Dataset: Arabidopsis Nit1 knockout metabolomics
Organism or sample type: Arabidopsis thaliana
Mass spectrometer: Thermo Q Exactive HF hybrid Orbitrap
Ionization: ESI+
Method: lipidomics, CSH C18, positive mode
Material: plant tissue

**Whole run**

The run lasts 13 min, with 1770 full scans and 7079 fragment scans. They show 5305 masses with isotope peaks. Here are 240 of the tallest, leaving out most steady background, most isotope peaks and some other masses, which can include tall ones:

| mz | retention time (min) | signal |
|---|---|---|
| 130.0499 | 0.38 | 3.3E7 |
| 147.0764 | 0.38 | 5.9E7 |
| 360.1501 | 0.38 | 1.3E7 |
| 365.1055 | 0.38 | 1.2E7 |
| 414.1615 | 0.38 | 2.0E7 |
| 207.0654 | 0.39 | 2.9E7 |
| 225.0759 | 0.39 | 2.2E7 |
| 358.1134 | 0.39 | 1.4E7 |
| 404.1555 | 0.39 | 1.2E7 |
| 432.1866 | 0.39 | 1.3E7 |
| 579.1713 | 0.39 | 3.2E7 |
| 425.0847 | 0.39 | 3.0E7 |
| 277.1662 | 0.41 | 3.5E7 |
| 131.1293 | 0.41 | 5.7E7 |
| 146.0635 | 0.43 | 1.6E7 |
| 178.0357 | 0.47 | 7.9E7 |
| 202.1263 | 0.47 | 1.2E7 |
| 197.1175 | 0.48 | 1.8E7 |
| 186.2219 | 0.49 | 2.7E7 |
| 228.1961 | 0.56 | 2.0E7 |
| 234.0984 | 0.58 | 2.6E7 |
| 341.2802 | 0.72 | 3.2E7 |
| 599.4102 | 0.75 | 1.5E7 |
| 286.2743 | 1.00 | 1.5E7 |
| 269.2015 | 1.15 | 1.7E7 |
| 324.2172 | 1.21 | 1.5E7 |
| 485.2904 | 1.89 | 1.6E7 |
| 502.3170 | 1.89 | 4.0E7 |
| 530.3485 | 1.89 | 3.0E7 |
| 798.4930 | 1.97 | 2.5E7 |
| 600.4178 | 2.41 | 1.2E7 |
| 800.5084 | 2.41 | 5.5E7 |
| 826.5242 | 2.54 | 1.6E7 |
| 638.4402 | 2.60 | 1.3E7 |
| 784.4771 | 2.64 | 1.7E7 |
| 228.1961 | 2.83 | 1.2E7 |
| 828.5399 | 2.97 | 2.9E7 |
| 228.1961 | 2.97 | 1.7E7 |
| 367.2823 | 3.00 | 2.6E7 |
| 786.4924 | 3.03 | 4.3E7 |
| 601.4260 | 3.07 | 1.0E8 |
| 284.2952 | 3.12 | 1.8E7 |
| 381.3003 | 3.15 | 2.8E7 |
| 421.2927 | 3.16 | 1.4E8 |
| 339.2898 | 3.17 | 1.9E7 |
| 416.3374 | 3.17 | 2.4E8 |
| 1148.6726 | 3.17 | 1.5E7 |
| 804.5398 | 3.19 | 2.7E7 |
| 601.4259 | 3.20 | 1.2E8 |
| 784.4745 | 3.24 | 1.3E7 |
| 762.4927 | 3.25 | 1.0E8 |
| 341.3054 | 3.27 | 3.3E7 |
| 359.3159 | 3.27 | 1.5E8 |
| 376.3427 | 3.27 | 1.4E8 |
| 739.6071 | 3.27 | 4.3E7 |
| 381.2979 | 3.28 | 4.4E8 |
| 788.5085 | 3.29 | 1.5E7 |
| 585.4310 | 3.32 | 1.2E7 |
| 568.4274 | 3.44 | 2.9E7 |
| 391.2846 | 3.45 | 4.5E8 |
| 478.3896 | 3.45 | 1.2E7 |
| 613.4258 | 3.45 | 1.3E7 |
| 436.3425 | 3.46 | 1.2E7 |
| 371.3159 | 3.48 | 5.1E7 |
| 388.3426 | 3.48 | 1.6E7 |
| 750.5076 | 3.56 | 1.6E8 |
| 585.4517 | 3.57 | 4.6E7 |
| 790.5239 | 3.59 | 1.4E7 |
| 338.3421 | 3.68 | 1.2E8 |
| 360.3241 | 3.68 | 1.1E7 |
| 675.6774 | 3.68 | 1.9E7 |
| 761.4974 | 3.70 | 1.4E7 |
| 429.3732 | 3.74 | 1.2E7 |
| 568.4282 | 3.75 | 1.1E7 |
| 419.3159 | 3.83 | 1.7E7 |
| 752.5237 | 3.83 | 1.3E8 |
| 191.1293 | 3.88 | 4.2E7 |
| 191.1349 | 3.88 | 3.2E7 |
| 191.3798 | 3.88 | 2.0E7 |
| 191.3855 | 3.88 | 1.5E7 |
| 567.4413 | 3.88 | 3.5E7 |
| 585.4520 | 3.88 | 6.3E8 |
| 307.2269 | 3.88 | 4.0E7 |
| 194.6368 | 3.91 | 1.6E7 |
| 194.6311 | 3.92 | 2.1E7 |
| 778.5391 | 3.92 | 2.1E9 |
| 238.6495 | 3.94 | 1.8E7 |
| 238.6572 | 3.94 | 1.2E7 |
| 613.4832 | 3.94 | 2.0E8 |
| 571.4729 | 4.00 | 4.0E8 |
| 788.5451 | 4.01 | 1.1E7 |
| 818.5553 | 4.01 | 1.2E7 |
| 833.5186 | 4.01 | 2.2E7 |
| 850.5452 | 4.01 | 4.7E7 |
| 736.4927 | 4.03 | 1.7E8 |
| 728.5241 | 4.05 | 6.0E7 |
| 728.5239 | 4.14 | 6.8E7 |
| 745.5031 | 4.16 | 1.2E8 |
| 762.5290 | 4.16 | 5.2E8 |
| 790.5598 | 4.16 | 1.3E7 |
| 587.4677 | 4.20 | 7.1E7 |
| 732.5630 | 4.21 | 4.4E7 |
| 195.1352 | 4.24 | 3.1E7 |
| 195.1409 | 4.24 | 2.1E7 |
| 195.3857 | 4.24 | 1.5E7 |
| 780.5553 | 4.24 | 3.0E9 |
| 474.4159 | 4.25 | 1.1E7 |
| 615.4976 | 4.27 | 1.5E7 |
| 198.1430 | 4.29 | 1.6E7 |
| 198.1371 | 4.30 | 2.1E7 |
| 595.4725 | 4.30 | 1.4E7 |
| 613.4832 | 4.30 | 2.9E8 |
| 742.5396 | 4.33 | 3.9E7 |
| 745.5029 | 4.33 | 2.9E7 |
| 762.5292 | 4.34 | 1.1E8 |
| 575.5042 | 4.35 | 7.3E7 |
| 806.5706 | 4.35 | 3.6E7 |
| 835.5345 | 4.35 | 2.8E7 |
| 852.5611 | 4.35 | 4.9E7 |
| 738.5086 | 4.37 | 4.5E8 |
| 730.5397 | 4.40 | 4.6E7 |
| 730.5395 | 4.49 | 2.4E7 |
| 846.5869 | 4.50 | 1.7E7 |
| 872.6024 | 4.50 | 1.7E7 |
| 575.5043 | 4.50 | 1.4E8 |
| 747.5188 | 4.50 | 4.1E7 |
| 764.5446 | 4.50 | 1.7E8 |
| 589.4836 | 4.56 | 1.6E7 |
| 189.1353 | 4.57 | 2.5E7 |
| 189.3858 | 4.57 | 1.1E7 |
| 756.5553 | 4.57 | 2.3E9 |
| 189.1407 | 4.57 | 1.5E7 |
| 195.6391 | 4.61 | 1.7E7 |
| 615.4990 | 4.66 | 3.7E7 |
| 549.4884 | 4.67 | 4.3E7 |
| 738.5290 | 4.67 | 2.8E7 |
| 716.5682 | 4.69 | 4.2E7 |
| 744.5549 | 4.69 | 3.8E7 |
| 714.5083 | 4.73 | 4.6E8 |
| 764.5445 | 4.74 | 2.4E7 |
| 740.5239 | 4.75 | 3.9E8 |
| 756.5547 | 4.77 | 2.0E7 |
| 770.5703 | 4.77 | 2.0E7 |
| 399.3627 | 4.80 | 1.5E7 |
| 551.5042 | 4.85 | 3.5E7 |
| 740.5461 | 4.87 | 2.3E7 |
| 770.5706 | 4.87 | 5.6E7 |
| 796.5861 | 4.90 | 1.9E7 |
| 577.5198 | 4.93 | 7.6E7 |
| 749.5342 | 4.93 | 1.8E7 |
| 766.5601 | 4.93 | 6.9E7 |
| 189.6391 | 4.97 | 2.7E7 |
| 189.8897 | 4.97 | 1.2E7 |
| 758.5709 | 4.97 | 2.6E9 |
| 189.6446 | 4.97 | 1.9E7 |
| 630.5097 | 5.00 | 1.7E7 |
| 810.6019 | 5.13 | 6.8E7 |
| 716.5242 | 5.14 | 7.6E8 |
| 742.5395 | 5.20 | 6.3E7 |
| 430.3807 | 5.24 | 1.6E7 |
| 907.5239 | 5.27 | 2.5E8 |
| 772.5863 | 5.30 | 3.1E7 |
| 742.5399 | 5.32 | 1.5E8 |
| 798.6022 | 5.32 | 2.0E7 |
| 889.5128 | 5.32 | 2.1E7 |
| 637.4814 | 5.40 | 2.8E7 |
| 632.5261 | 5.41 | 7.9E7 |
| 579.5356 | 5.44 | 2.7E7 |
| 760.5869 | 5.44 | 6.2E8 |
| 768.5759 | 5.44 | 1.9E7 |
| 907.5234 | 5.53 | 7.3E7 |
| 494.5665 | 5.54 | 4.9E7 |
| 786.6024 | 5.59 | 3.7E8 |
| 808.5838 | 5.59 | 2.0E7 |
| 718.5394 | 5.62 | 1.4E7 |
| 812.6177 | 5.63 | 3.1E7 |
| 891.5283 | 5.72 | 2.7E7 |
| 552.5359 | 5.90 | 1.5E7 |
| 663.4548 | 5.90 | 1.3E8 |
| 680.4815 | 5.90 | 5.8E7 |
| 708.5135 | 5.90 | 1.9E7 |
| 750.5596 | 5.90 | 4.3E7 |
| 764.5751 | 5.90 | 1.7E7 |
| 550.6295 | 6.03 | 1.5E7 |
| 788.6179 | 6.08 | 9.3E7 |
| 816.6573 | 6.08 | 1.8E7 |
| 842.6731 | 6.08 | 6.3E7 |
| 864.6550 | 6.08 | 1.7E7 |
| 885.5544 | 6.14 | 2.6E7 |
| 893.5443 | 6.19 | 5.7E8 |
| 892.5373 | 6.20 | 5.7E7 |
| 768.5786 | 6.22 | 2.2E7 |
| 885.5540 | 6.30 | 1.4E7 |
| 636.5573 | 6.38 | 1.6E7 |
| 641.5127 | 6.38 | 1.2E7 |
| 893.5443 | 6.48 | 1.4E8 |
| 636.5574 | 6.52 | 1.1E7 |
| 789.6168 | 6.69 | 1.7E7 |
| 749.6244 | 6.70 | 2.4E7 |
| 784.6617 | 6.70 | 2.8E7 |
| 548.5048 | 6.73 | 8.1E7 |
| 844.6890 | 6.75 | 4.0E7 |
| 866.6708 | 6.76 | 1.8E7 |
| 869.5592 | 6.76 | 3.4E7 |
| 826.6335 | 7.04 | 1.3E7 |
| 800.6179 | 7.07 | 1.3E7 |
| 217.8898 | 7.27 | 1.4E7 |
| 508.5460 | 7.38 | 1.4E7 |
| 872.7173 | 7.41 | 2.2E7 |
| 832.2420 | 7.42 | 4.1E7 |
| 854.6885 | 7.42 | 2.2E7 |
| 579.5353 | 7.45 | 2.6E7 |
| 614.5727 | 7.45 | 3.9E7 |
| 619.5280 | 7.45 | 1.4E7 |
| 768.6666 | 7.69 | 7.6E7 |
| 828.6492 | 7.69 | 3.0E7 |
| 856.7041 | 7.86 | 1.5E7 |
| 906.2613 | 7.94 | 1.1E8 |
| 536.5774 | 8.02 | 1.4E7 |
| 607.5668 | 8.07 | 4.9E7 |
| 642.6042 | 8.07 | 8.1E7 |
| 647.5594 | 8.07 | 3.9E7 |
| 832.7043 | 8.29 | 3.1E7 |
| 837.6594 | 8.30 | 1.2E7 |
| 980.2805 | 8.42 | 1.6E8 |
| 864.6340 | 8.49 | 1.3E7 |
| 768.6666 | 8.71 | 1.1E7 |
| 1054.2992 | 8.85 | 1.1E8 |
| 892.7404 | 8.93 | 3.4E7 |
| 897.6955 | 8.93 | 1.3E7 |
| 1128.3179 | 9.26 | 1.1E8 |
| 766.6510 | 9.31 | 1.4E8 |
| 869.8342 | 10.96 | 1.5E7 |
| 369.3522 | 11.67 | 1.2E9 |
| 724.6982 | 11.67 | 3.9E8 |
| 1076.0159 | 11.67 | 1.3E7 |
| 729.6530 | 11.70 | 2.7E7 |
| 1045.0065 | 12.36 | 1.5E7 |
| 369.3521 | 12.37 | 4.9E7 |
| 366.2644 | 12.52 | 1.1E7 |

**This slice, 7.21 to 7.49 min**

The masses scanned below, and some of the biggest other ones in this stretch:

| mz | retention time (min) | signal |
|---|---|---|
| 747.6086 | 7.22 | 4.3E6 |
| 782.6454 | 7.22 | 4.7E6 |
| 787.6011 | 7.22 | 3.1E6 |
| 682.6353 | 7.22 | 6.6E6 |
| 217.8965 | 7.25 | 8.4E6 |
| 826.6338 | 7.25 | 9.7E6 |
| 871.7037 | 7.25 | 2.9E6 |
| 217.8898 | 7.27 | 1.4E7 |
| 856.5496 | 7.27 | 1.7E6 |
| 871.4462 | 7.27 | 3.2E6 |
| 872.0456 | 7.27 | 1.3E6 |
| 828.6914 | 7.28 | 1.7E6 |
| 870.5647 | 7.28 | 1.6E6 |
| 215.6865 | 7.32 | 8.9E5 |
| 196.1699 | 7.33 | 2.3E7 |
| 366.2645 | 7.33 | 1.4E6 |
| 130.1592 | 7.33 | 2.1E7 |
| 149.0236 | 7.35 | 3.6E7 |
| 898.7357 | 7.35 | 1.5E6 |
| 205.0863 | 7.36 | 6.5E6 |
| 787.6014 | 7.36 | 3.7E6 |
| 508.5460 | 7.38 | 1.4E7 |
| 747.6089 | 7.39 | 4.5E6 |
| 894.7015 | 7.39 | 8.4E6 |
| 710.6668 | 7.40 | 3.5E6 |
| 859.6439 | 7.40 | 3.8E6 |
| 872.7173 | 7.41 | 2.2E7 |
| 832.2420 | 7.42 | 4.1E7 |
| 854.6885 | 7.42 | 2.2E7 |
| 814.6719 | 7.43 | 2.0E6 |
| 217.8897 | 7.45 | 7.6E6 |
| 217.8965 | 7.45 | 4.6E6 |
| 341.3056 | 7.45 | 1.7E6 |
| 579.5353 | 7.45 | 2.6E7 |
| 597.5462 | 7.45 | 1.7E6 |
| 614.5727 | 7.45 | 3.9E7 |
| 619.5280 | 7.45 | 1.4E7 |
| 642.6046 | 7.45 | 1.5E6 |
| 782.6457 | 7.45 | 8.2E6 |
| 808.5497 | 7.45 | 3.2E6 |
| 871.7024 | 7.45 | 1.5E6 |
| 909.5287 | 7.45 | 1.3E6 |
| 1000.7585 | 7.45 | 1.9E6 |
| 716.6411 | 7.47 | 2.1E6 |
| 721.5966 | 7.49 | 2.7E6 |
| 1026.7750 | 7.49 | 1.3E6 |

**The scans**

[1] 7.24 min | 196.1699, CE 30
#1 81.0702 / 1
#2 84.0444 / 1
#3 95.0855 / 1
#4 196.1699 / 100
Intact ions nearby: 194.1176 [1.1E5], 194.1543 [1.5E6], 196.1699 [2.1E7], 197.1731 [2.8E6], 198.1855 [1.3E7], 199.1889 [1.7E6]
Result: The ion is C12H22NO+. Estimated probability 1.00.
Peak assignments:
  196.1699 = C12H22NO+ (precursor)
  95.0855 = C7H11+
  84.0444 = C4H6NO+
  81.0702 = C6H9+

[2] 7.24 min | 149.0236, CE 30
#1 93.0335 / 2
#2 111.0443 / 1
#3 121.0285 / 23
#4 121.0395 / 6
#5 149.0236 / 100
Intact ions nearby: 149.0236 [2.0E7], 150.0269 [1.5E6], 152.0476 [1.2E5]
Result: The ion is C8H5O3+. Estimated probability 1.00.
Peak assignments:
  149.0236 = C8H5O3+ (precursor)
  121.0285 = C7H5O2+ (loss of CO)
  93.0335 = C6H5O+ (loss of C2O2)

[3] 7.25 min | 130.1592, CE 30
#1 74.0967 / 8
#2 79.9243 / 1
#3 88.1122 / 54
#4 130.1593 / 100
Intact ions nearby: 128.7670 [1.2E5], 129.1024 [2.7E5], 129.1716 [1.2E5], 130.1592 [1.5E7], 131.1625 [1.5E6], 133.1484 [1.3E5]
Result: The ion is C8H20N+. Estimated probability 1.00.
Peak assignments:
  130.1593 = C8H20N+ (precursor)
  88.1122 = C5H14N+ (loss of C3H6)
  74.0967 = C4H12N+ (loss of C4H8)

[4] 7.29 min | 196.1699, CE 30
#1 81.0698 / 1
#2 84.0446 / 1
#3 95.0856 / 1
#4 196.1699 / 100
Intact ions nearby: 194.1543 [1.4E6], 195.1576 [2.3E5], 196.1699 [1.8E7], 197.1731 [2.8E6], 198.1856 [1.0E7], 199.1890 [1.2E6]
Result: The ion is C12H22NO+. Estimated probability 1.00.
Peak assignments:
  196.1699 = C12H22NO+ (precursor)
  95.0856 = C7H11+
  84.0446 = C4H6NO+
  81.0698 = C6H9+

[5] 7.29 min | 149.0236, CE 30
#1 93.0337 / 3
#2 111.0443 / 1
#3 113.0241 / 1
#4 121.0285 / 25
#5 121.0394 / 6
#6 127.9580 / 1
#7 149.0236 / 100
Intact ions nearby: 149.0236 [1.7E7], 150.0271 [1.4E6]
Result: The ion is C8H5O3+. Estimated probability 1.00.
Peak assignments:
  149.0236 = C8H5O3+ (precursor)
  121.0285 = C7H5O2+ (loss of CO)
  93.0337 = C6H5O+ (loss of C2O2)

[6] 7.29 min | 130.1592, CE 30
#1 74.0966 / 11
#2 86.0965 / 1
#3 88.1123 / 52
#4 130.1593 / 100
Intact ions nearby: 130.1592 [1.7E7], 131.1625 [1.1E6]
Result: The ion is C8H20N+. Estimated probability 1.00. Class: Organonitrogen compounds.
Peak assignments:
  130.1593 = C8H20N+ (precursor)
  88.1123 = C5H14N+ (loss of C3H6)
  74.0966 = C4H12N+ (loss of C4H8)

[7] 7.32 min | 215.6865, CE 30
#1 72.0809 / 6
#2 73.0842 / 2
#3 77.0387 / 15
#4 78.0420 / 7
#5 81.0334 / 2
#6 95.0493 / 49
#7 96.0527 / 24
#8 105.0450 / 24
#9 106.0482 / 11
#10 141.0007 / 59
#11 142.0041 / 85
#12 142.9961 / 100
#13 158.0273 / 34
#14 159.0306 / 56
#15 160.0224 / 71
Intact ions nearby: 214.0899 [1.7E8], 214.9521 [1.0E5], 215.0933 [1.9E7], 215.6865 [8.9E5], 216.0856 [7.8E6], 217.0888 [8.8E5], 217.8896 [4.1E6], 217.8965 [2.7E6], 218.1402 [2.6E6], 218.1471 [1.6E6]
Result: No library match. No confident formula. The spectrum may be mixed.

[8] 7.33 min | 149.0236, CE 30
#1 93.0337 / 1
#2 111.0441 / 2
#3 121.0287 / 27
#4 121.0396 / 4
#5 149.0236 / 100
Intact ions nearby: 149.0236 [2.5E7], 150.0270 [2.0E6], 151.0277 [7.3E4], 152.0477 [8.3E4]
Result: The ion is C8H5O3+. Estimated probability 1.00.
Peak assignments:
  149.0236 = C8H5O3+ (precursor)
  121.0287 = C7H5O2+ (loss of CO)
  93.0337 = C6H5O+ (loss of C2O2)

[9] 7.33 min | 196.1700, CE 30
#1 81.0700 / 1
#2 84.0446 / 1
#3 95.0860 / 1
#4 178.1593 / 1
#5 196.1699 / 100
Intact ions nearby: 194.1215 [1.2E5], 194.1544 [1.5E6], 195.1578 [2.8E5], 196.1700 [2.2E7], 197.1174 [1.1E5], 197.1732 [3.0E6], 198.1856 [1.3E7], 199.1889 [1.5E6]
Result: The ion is C12H22NO+. Estimated probability 0.99.
Peak assignments:
  196.1699 = C12H22NO+ (precursor)
  178.1593 = C12H20N+ (loss of H2O)
  95.0860 = C7H11+
  84.0446 = C4H6NO+
  81.0700 = C6H9+

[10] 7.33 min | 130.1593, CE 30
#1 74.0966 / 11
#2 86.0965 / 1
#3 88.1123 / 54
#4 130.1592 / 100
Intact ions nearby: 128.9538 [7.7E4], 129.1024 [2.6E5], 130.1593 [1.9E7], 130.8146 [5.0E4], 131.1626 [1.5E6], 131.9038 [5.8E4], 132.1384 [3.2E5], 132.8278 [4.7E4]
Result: The ion is C8H20N+. Estimated probability 1.00.
Peak assignments:
  130.1592 = C8H20N+ (precursor)
  88.1123 = C5H14N+ (loss of C3H6)
  74.0966 = C4H12N+ (loss of C4H8)

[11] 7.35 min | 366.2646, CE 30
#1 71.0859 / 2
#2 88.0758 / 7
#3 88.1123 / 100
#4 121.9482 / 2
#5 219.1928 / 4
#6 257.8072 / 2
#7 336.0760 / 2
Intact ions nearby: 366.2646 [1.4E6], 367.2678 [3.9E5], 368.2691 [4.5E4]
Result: Tentative composition C21H36NO4+. Estimated probability 0.74.
Peak assignments:
  88.1123 = C5H14N+
  88.0758 = C4H10NO+

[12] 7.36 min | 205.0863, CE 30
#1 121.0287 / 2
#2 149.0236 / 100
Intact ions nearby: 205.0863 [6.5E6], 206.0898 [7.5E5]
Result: The ion is C12H13O3+. Estimated probability 0.96.
Peak assignments:
  149.0236 = C8H5O3+ (loss of C4H8)

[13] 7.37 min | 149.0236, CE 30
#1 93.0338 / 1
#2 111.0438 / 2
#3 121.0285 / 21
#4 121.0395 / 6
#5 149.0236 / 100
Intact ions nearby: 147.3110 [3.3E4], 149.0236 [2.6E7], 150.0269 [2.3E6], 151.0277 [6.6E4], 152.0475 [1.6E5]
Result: The ion is C8H5O3+. Estimated probability 1.00.
Peak assignments:
  149.0236 = C8H5O3+ (precursor)
  121.0285 = C7H5O2+ (loss of CO)
  93.0338 = C6H5O+ (loss of C2O2)

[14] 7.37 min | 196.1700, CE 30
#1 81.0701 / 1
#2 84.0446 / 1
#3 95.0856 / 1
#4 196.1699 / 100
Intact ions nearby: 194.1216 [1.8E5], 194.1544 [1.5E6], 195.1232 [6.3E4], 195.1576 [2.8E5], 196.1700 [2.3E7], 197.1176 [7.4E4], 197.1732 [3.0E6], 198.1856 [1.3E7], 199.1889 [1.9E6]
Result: The ion is C12H22NO+. Estimated probability 1.00.
Peak assignments:
  196.1699 = C12H22NO+ (precursor)
  95.0856 = C7H11+
  84.0446 = C4H6NO+
  81.0701 = C6H9+

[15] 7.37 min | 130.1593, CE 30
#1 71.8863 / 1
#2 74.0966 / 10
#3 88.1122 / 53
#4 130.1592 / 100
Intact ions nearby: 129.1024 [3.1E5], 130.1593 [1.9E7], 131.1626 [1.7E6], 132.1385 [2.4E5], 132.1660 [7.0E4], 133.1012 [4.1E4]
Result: The ion is C8H20N+. Estimated probability 1.00.
Peak assignments:
  130.1592 = C8H20N+ (precursor)
  88.1122 = C5H14N+ (loss of C3H6)
  74.0966 = C4H12N+ (loss of C4H8)

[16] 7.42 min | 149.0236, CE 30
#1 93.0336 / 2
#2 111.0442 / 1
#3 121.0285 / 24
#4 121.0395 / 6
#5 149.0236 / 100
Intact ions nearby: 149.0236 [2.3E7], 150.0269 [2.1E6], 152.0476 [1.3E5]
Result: The ion is C8H5O3+. Estimated probability 1.00.
Peak assignments:
  149.0236 = C8H5O3+ (precursor)
  121.0285 = C7H5O2+ (loss of CO)
  93.0336 = C6H5O+ (loss of C2O2)

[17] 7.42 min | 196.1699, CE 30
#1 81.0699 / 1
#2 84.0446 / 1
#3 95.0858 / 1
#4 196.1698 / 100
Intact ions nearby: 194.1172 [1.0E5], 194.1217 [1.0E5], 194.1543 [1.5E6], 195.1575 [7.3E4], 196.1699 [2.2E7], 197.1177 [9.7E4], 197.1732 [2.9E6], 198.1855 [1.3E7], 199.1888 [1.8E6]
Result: The ion is C12H22NO+. Estimated probability 1.00.
Peak assignments:
  196.1698 = C12H22NO+ (precursor)
  95.0858 = C7H11+
  84.0446 = C4H6NO+
  81.0699 = C6H9+

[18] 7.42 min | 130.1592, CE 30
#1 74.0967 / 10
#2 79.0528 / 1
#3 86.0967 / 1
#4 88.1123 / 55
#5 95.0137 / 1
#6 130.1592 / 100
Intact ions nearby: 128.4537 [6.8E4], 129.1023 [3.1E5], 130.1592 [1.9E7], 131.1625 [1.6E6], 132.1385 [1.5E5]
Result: The ion is C8H20N+. Estimated probability 1.00.
Peak assignments:
  130.1592 = C8H20N+ (precursor)
  88.1123 = C5H14N+ (loss of C3H6)
  74.0967 = C4H12N+ (loss of C4H8)

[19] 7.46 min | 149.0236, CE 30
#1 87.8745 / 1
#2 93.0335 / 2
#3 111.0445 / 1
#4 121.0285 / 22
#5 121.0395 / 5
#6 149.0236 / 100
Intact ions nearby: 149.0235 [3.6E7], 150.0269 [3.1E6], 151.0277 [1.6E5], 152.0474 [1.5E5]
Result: The ion is C8H5O3+. Estimated probability 1.00.
Peak assignments:
  149.0236 = C8H5O3+ (precursor)
  121.0285 = C7H5O2+ (loss of CO)
  93.0335 = C6H5O+ (loss of C2O2)

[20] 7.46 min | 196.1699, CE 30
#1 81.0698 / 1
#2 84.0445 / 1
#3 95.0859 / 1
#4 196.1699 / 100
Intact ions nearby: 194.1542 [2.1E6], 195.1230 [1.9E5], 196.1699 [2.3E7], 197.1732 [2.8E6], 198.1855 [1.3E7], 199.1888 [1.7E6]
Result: The ion is C12H22NO+. Estimated probability 1.00.
Peak assignments:
  196.1699 = C12H22NO+ (precursor)
  95.0859 = C7H11+
  84.0445 = C4H6NO+
  81.0698 = C6H9+

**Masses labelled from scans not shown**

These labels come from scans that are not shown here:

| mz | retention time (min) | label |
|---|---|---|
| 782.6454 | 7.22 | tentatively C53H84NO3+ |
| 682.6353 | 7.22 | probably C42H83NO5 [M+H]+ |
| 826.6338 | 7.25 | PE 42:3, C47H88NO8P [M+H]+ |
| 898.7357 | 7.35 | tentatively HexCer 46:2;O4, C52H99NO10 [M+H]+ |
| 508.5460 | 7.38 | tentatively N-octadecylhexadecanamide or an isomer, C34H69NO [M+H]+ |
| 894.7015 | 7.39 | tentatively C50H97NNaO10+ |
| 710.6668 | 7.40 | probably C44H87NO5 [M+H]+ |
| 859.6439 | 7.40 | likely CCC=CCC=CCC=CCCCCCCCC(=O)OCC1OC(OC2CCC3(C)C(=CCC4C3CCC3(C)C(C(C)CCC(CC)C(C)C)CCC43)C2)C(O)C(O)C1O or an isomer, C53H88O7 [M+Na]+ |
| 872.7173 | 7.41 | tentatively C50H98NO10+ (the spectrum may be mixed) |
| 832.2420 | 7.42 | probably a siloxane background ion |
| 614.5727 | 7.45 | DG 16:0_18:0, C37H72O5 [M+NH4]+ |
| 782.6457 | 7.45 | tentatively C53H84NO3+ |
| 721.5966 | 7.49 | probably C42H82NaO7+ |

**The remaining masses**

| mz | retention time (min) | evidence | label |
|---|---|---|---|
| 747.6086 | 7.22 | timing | probably [M+H-H2O]+ of the molecule that gives 782.6454 (tentatively C53H80O3) |
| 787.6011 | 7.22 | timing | probably [M+Na]+ of the molecule that gives 782.6454 (tentatively C53H80O3) |
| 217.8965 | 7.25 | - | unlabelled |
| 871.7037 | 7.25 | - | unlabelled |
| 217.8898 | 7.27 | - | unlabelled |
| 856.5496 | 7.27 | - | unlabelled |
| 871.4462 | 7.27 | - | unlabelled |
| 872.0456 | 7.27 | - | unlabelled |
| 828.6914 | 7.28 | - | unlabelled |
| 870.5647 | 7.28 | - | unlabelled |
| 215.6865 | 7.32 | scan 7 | unlabelled |
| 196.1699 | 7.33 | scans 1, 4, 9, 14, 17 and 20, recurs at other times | C12H22NO+ (perhaps background, or a peak's tail) |
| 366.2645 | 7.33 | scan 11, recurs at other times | tentatively C21H36NO4+ (perhaps background, or a peak's tail) |
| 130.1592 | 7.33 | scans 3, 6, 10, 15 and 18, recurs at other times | C8H20N+ (perhaps background, or a peak's tail) |
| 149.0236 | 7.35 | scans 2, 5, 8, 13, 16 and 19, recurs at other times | C8H5O3+ (perhaps background, or a peak's tail) |
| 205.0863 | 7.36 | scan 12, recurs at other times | C12H13O3+ (perhaps background, or a peak's tail) |
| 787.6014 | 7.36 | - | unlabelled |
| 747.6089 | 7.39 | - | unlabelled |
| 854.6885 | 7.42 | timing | probably [M+NH4]+ of the molecule that gives 859.6439 (C53H88O7) |
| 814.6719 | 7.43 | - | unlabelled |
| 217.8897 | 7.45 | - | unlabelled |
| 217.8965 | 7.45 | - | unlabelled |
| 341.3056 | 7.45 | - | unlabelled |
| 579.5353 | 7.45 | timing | probably [M+H-H2O]+ of the molecule that gives 614.5727 (DG 16:0_18:0) |
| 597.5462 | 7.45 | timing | probably [M+H]+ of the molecule that gives 614.5727 (DG 16:0_18:0) |
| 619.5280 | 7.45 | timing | probably [M+Na]+ of the molecule that gives 614.5727 (DG 16:0_18:0) |
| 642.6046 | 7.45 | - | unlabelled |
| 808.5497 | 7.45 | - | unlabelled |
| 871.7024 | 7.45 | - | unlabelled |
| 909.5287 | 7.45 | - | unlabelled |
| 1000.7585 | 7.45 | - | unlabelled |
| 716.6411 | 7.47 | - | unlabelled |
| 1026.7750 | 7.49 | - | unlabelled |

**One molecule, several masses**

- At 7.22 min, 3 masses probably come from one molecule, C53H80O3: 782.6454 [M+NH4]+, 787.6011 [M+Na]+ and 747.6086 [M+H-H2O]+.
- At 7.40 min, 2 masses probably come from one molecule, likely CCC=CCC=CCC=CCCCCCCCC(=O)OCC1OC(OC2CCC3(C)C(=CCC4C3CCC3(C)C(C(C)CCC(CC)C(C)C)CCC43)C2)C(O)C(O)C1O or an isomer (C53H88O7): 859.6439 [M+Na]+ and 854.6885 [M+NH4]+.
- At 7.45 min, 4 masses probably come from one molecule, DG 16:0_18:0 (C37H72O5): 614.5727 [M+NH4]+, 597.5462 [M+H]+, 619.5280 [M+Na]+ and 579.5353 [M+H-H2O]+.